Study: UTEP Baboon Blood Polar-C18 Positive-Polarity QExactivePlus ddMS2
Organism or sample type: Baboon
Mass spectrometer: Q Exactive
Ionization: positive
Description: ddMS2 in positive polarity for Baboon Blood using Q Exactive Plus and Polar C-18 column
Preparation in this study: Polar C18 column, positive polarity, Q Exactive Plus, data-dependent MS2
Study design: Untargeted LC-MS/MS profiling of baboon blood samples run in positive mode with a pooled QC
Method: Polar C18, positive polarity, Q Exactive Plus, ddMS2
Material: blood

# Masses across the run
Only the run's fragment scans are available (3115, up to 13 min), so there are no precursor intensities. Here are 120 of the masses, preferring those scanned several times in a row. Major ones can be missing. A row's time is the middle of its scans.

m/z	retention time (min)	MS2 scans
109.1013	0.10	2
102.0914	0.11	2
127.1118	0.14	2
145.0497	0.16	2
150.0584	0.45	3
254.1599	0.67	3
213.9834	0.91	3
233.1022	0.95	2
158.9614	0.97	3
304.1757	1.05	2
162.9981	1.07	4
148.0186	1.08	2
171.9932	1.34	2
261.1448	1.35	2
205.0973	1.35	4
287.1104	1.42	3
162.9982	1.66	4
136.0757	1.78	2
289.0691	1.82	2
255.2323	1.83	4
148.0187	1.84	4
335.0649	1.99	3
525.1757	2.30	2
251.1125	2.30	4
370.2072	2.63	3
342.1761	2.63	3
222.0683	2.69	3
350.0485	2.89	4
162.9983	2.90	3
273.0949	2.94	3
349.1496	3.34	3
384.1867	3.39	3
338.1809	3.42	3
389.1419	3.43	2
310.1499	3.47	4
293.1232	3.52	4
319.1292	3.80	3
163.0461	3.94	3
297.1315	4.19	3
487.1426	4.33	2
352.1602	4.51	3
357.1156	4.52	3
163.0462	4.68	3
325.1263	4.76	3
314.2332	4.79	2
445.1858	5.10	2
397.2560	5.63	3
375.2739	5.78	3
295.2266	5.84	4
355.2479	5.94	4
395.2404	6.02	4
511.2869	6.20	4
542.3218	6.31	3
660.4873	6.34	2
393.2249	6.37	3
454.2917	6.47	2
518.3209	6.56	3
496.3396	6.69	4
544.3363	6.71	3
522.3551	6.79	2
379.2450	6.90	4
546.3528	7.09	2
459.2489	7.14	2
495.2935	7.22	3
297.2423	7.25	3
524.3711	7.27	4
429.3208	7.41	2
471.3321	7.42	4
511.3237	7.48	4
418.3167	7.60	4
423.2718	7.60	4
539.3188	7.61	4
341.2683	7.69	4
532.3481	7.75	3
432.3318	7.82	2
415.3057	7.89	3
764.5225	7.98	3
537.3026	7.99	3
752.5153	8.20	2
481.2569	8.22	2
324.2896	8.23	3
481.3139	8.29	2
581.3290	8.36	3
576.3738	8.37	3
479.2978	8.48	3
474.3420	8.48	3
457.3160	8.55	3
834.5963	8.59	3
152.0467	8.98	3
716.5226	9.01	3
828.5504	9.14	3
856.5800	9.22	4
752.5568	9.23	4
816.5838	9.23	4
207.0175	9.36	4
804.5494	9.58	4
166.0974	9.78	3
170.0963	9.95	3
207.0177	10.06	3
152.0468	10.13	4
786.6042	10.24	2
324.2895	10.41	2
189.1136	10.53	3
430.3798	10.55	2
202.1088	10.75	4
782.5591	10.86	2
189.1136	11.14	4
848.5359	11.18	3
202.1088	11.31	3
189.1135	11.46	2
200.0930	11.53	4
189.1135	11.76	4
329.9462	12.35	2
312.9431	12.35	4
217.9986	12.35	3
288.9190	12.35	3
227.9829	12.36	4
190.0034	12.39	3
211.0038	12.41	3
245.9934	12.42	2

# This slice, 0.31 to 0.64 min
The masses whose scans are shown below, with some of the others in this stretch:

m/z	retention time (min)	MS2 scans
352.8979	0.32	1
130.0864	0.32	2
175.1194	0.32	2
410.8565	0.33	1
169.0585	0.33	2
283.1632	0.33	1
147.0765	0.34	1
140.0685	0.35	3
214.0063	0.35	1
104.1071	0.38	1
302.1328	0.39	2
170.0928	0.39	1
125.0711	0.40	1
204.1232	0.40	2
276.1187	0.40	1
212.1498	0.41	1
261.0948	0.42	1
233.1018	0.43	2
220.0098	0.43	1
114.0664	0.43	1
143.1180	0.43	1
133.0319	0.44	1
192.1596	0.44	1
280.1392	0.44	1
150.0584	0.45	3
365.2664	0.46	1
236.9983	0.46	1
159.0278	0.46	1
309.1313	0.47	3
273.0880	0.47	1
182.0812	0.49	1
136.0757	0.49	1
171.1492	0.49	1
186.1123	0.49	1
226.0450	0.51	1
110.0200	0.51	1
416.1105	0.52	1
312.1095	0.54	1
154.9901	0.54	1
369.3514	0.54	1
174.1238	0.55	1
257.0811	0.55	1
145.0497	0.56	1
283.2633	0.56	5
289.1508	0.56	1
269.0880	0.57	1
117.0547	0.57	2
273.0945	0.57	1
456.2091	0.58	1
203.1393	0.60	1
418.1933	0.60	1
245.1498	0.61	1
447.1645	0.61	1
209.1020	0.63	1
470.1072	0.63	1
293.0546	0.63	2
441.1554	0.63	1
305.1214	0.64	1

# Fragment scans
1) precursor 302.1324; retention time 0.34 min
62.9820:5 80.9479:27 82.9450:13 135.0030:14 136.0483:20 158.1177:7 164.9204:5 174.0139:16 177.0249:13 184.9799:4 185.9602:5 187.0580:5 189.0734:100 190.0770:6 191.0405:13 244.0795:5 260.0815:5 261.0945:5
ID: Formula candidates: C16H20N3OS+, score 0.33.

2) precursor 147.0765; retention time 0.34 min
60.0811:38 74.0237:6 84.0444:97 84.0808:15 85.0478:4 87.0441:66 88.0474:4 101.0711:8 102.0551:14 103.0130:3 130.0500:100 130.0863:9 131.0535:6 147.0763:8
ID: Likely Glutamine, NC(=O)CCC(N)C(=O)O (C5H10N2O3, [M+H]+). Confidence 0.86. Likely class: Carboxylic acids and derivatives.
Possible structures for C5H10N2O3 [M+H]+ (probability):
0.86 Glutamine, NC(=O)CCC(N)C(=O)O
0.14 other
Peak assignments:
m/z 147.0763 C5H11N2O3+ precursor
m/z 130.0500 C5H8NO3+ loss of NH3
m/z 102.0551 C4H8NO2+ loss of CH3NO
m/z 101.0711 C4H9N2O+ loss of CH2O2
m/z 87.0441 C4H7O2+ loss of CH4N2O
m/z 84.0444 C4H6NO+ loss of CH5NO2
m/z 74.0237 C2H4NO2+ loss of C3H7NO
m/z 60.0811 C3H10N+ loss of C2HNO3

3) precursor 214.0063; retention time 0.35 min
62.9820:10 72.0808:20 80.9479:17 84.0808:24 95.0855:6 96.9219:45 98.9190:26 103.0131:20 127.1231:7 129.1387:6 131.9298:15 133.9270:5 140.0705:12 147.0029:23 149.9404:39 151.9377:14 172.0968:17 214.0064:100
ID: Not annotated.

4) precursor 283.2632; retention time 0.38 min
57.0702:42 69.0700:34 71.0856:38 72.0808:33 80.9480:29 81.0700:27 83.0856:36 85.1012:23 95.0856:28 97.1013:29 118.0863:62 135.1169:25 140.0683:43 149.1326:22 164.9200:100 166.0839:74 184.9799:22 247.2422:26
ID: Ion formula C18H35O2+; adduct and structure open.

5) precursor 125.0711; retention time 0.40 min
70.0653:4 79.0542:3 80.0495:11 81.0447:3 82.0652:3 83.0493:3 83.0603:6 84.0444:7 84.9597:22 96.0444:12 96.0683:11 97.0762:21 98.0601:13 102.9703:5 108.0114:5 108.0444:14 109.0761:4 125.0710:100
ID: Ion formula C6H9N2O+; adduct and structure open. Confidence 1.00.
Peak assignments:
m/z 125.0710 C6H9N2O+ precursor
m/z 108.0444 C6H6NO+ loss of NH3
m/z 98.0601 C5H8NO+ loss of HCN
m/z 97.0762 C5H9N2+ loss of CO
m/z 96.0444 C5H6NO+ loss of CH3N
m/z 84.0444 C4H6NO+ loss of C2H3N
m/z 83.0603 C4H7N2+ loss of C2H2O
m/z 83.0493 C5H7O+ loss of CH2N2
m/z 82.0652 C5H8N+ loss of HNCO
m/z 81.0447 C4H5N2+ loss of C2H4O
m/z 80.0495 C5H6N+ loss of CH3NO
m/z 70.0653 C4H8N+ loss of C2HNO

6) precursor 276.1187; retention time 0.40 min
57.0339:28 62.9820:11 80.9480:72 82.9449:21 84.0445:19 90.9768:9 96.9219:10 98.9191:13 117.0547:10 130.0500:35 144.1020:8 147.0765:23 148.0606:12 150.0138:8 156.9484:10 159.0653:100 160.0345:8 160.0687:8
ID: Ion C10H18N3O6+, likely [M+H]+ of C10H17N3O6; structure open. Confidence 0.89.
Possible structures for C10H17N3O6 [M+H]+ (probability):
0.09 gamma-Glutamylglutamine, NC(=O)CCC(NC(=O)CCC(N)C(=O)O)C(=O)O
0.06 Gln-Glu, NC(=O)CCC(N)C(=O)NC(CCC(=O)O)C(=O)O
0.85 other
Peak assignments:
m/z 160.0345 C4H6N3O4+
m/z 159.0653 C7H11O4+
m/z 148.0606 C5H10NO4+
m/z 147.0765 C5H11N2O3+
m/z 144.1020 C7H14NO2+
m/z 130.0500 C5H8NO3+
m/z 117.0547 C5H9O3+
m/z 84.0445 C4H6NO+
m/z 57.0339 C3H5O+

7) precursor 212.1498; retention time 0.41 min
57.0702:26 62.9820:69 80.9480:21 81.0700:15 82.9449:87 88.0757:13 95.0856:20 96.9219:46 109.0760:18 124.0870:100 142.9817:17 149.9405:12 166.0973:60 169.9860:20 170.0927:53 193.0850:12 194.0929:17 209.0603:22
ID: Small ions: 166.0973 C8H12N3O+, 124.0870 C6H10N3+, 109.0760 C6H9N2+.

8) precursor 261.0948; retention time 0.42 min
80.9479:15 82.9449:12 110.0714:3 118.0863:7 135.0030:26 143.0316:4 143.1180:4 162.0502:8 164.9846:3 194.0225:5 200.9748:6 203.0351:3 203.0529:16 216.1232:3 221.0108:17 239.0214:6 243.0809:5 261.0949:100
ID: Small ions: 118.0863 C5H12NO2+, 110.0714 C5H8N3+.

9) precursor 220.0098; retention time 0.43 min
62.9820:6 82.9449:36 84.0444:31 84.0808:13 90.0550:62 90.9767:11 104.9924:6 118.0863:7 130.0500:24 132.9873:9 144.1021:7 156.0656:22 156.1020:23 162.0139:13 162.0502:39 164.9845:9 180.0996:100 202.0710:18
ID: Unassigned.

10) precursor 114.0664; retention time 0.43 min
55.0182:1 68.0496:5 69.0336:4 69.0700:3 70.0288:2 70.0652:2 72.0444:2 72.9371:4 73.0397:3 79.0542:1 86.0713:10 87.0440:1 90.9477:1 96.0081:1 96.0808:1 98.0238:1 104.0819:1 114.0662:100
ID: Ion C4H8N3O+, likely [M+H]+ of C4H7N3O; structure open.

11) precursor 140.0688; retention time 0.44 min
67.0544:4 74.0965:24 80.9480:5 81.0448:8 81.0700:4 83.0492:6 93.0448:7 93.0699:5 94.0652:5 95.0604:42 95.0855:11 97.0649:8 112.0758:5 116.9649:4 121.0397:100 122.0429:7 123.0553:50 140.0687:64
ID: Small ions: 97.0649 C6H9O+, 95.0604 C5H7N2+, 93.0448 C5H5N2+, 83.0492 C5H7O+, 81.0448 C4H5N2+.

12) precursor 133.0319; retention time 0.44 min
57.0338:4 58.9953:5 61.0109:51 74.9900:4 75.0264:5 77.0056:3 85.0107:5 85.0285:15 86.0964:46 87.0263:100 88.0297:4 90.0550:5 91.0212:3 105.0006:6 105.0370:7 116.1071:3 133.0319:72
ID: Losses from the precursor: CH2O2 to 87.0263, CH4S to 85.0285. Small ions: 85.0285 C4H5O2+.

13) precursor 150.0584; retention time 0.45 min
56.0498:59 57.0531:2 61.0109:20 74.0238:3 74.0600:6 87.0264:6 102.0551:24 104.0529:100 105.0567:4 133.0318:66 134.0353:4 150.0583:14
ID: Putatively Methionine (C5H11NO2S, [M+H]+): CSCCC(N)C(=O)O.
Peak assignments:
m/z 150.0583 C5H12NO2S+ precursor
m/z 133.0318 C5H9O2S+ loss of NH3
m/z 104.0529 C4H10NS+ loss of CH2O2
m/z 102.0551 C4H8NO2+ loss of CH4S
m/z 87.0264 C4H7S+ loss of CH5NO2
m/z 74.0600 C3H8NO+ loss of C2H4OS
m/z 74.0238 C2H4NO2+ loss of C3H8S
m/z 61.0109 C2H5S+ loss of C3H7NO2
m/z 56.0498 C3H6N+ loss of C2H6O2S

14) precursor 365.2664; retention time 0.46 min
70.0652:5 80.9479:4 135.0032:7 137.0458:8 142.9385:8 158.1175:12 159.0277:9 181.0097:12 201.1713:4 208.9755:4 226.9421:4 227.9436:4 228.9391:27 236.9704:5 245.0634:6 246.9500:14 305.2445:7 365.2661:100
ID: Losses from the precursor: C2H4O2 to 305.2445. Small ions: 158.1175 C8H16NO2+, 137.0458 C5H5N4O+, 70.0652 C4H8N+.

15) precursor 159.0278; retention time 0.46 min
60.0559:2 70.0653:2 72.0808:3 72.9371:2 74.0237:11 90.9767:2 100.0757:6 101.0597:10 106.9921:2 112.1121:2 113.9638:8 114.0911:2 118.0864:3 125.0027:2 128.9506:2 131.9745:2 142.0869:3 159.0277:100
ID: Ion formula C5H4N4NaO+; adduct and structure open. This ion alone may not settle the call.

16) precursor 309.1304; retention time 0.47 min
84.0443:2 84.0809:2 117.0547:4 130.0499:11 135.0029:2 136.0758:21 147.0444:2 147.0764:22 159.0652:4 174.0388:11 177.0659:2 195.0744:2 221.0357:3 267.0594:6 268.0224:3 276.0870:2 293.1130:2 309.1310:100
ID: Tentative composition C11H21N2O8+. This spectrum alone may not be enough to confirm it. Confidence 0.66.
Possible structures for C11H20N2O8 [M+H]+ (probability):
0.30 NC(=O)CCC(NCC(=O)C(O)C(O)C(O)CO)C(=O)O
0.70 other
Peak assignments:
m/z 309.1310 C11H21N2O8+ precursor
m/z 177.0659 C9H9N2O2+
m/z 174.0388 C6H8NO5+
m/z 159.0652 C7H11O4+
m/z 147.0764 C5H11N2O3+
m/z 147.0444 C9H7O2+
m/z 136.0758 C8H10NO+
m/z 135.0029 C2H3N2O5+
m/z 130.0499 C5H8NO3+
m/z 117.0547 C5H9O3+
m/z 84.0809 C5H10N+
m/z 84.0443 C4H6NO+

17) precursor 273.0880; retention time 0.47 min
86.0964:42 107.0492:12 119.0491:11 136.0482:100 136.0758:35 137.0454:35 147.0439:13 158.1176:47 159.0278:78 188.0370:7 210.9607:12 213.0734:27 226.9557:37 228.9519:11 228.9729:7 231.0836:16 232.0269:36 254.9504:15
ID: Small ions: 136.0758 C8H10NO+, 107.0492 C7H7O+.

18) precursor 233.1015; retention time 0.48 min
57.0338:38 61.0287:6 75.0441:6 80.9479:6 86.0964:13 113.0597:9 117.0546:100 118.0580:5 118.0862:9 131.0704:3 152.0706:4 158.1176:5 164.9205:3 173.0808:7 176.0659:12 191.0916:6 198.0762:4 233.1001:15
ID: The ion at 117.0546 would be the monomer if this is a proton-bound dimer. Small ions: 117.0546 C5H9O3+, 113.0597 C6H9O2+, 86.0964 C5H12N+, 75.0441 C3H7O2+, 61.0287 C2H5O2+, 57.0338 C3H5O+.

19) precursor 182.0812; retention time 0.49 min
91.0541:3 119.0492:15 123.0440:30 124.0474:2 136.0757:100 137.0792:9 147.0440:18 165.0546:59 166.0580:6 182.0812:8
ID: Tyrosine, C9H11NO3, [M+H]+, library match (level 2). SMILES NC(Cc1ccc(O)cc1)C(=O)O. Compound class: Organic acids and derivatives > Carboxylic acids and derivatives.
Peak assignments:
m/z 182.0812 C9H12NO3+ precursor
m/z 165.0546 C9H9O3+ loss of NH3
m/z 147.0440 C9H7O2+ loss of H2O + NH3
m/z 136.0757 C8H10NO+ loss of CH2O2
m/z 123.0440 C7H7O2+ loss of C2H5NO
m/z 119.0492 C8H7O+ loss of CH5NO2
m/z 91.0541 C7H7+ loss of C2H5NO3

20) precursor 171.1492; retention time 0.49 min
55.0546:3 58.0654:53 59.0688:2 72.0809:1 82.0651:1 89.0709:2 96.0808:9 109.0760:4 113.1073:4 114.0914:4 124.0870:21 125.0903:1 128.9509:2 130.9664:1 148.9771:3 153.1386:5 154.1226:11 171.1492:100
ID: Ion C9H19N2O+, likely [M+H]+ of C9H18N2O; structure open. Confidence 0.86.
Possible structures for C9H18N2O [M+H]+ (probability):
0.10 CC1(C)CC(=NO)CC(C)(C)N1
0.90 other
Peak assignments:
m/z 171.1492 C9H19N2O+ precursor
m/z 154.1226 C9H16NO+ loss of NH3
m/z 153.1386 C9H17N2+ loss of H2O
m/z 114.0914 C6H12NO+ loss of C3H7N
m/z 113.1073 C6H13N2+ loss of C3H6O
m/z 109.0760 C6H9N2+
m/z 96.0808 C6H10N+ loss of C3H9NO
m/z 89.0709 C3H9N2O+ loss of C6H10
m/z 58.0654 C3H8N+
m/z 55.0546 C4H7+

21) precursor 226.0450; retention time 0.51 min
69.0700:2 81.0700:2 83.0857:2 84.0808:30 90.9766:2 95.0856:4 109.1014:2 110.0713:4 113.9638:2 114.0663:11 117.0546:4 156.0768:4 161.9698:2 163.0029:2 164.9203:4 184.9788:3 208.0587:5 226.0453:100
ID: Appears at about the same time as scan 19, and together they fit one molecule, C9H11NO3, as [M+H]+ there and [M+2Na-H]+ here. Going by this scan only: Small ions: 114.0663 C4H8N3O+.

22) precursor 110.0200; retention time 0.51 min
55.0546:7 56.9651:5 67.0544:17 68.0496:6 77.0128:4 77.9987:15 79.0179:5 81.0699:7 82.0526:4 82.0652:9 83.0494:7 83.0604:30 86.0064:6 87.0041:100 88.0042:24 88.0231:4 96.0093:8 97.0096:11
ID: Unknown.

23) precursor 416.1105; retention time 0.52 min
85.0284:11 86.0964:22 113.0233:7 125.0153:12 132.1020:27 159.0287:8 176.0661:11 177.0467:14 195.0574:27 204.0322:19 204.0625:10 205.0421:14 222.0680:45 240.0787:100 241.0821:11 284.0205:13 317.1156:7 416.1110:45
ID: Ion C18H23ClNO8+, likely [M+H]+ of C18H22ClNO8; structure open. Confidence 0.76.
Possible structures for C18H22ClNO8 [M+H]+ (probability):
0.13 NC1(c2ccccc2Cl)CCCC(OC2OC(C(=O)O)C(O)C(O)C2O)C1=O (in silico)
0.87 other
Peak assignments:
m/z 416.1110 C18H23ClNO8+ precursor
m/z 317.1156 C15H22ClO5+ loss of C3HNO3
m/z 240.0787 C12H15ClNO2+
m/z 222.0680 C12H13ClNO+
m/z 205.0421 C12H10ClO+
m/z 195.0574 C11H12ClO+
m/z 177.0467 C11H10Cl+
m/z 159.0287 C6H7O5+
m/z 132.1020 C6H14NO2+
m/z 125.0153 C7H6Cl+
m/z 113.0233 C5H5O3+
m/z 86.0964 C5H12N+
m/z 85.0284 C4H5O2+

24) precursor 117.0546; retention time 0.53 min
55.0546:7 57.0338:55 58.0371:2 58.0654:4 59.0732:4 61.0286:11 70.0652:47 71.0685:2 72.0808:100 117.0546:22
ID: Losses from the precursor: C2H4O2 to 57.0338. Small ions: 61.0286 C2H5O2+, 57.0338 C3H5O+, 55.0546 C4H7+.

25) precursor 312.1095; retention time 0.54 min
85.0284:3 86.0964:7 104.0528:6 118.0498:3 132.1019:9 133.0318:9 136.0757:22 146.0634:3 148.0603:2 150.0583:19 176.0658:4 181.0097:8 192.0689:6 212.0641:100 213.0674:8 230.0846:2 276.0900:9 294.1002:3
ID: Small ions: 136.0757 C8H10NO+, 132.1019 C6H14NO2+, 86.0964 C5H12N+.

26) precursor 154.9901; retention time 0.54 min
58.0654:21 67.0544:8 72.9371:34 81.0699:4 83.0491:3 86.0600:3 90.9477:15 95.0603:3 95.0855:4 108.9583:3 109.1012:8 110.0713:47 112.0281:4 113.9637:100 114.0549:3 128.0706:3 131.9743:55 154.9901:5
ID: Reads as inorganic or metal-containing ion. Confidence 0.80.

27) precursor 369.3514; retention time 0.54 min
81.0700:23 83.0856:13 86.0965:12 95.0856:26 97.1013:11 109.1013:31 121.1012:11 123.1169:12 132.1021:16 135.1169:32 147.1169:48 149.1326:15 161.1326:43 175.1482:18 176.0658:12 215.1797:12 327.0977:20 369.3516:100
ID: Small ions: 161.1326 C12H17+, 149.1326 C11H17+, 147.1169 C11H15+, 135.1169 C10H15+, 132.1021 C6H14NO2+, 123.1169 C9H15+, 121.1012 C9H13+, 109.1013 C8H13+, 97.1013 C7H13+, 95.0856 C7H11+, 86.0965 C5H12N+, 83.0856 C6H11+, 81.0700 C6H9+.

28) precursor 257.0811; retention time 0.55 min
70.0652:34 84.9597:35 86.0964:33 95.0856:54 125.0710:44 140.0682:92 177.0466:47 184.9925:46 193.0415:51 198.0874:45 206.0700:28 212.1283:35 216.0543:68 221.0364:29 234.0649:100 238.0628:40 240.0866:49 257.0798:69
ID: Small ions: 125.0710 C6H9N2O+, 86.0964 C5H12N+, 70.0652 C4H8N+.

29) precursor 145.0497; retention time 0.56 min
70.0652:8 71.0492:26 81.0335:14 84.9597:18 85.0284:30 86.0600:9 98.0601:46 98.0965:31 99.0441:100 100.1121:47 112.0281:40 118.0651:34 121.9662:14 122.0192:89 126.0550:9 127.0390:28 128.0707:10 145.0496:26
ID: Ion formula C6H9O4+; adduct and structure open.

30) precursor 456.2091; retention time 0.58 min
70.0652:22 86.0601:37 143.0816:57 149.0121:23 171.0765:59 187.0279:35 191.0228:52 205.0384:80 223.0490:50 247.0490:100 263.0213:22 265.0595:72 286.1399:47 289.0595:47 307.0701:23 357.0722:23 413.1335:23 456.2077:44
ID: Small ions: 171.0765 C7H11N2O3+, 143.0816 C6H11N2O2+, 86.0601 C4H8NO+, 70.0652 C4H8N+.

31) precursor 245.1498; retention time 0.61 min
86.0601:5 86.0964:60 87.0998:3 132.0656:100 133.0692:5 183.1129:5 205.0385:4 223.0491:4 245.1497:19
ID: [M+H]+ of C11H20N2O4; probably CC(C)CC(N)C(=O)N1CC(O)CC1C(=O)O or a near isomer. Confidence 0.70. Likely class: Carboxylic acids and derivatives.
Peak assignments:
m/z 245.1497 C11H21N2O4+ precursor
m/z 183.1129 C9H15N2O2+ loss of C2H6O2
m/z 132.0656 C5H10NO3+
m/z 86.0964 C5H12N+
m/z 86.0601 C4H8NO+

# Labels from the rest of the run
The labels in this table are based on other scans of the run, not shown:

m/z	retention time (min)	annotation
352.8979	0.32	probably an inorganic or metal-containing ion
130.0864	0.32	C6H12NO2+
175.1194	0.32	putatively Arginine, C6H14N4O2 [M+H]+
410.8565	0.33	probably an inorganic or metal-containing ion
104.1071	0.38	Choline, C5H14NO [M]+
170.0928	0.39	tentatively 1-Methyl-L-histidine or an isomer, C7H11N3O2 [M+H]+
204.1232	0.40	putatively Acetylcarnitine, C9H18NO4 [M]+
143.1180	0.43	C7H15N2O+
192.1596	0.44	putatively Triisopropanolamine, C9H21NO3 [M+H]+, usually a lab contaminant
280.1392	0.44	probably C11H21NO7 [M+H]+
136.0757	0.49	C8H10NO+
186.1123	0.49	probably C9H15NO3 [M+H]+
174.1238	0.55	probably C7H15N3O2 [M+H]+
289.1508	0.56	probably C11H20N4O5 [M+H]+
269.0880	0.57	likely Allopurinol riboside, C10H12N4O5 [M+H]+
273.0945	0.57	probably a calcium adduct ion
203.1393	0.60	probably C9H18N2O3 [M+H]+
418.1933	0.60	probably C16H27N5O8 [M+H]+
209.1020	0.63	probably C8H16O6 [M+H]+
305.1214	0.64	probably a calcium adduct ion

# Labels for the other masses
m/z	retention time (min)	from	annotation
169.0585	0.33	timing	probably [M+Na]+ of the molecule that gives 147.0765 (likely Glutamine)
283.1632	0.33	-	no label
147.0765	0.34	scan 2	likely Glutamine, C5H10N2O3 [M+H]+
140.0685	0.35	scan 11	no label
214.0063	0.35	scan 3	no label
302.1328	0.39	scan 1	no label
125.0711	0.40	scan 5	C6H9N2O+
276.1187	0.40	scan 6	probably C10H17N3O6 [M+H]+
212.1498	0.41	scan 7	no label
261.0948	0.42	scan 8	no label
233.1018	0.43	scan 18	no label
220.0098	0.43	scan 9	no label
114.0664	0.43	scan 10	probably C4H7N3O [M+H]+
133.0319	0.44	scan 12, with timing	probably [M+H-NH3]+ of the molecule that gives 150.0584 (putatively Methionine)
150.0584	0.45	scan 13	putatively Methionine, C5H11NO2S [M+H]+
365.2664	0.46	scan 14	no label
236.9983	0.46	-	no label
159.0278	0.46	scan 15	probably C5H4N4NaO+
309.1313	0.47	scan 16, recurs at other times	tentatively C11H21N2O8+ (perhaps background, or a peak's tail)
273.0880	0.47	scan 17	no label
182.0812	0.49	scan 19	putatively Tyrosine, C9H11NO3 [M+H]+
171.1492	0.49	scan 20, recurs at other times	probably C9H18N2O [M+H]+ (perhaps background, or a peak's tail)
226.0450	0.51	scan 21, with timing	probably [M+2Na-H]+ of the molecule that gives 182.0812 (putatively Tyrosine)
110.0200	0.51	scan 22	no label
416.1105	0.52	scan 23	probably C18H22ClNO8 [M+H]+
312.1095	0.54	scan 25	no label
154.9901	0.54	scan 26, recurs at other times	probably an inorganic or metal-containing ion (perhaps background, or a peak's tail)
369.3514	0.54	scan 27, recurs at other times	no label (perhaps background, or a peak's tail)
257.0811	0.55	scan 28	no label
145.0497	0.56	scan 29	probably C6H9O4+
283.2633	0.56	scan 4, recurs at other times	probably C18H35O2+ (perhaps background, or a peak's tail)
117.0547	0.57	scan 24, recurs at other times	no label (perhaps background, or a peak's tail)
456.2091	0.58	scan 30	no label
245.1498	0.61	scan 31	likely CC(C)CC(N)C(=O)N1CC(O)CC1C(=O)O or an isomer, C11H20N2O4 [M+H]+
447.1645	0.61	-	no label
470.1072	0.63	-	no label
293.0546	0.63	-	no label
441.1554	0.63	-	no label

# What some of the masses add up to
- At 0.34 min, 2 masses probably come from one molecule, likely Glutamine (C5H10N2O3): 147.0765 [M+H]+ and 169.0585 [M+Na]+.
- At 0.45 min, 2 masses probably come from one molecule, putatively Methionine (C5H11NO2S): 150.0584 [M+H]+ and 133.0319 [M+H-NH3]+.
- At 0.49 min, 2 masses probably come from one molecule, putatively Tyrosine (C9H11NO3): 182.0812 [M+H]+ and 226.0450 [M+2Na-H]+.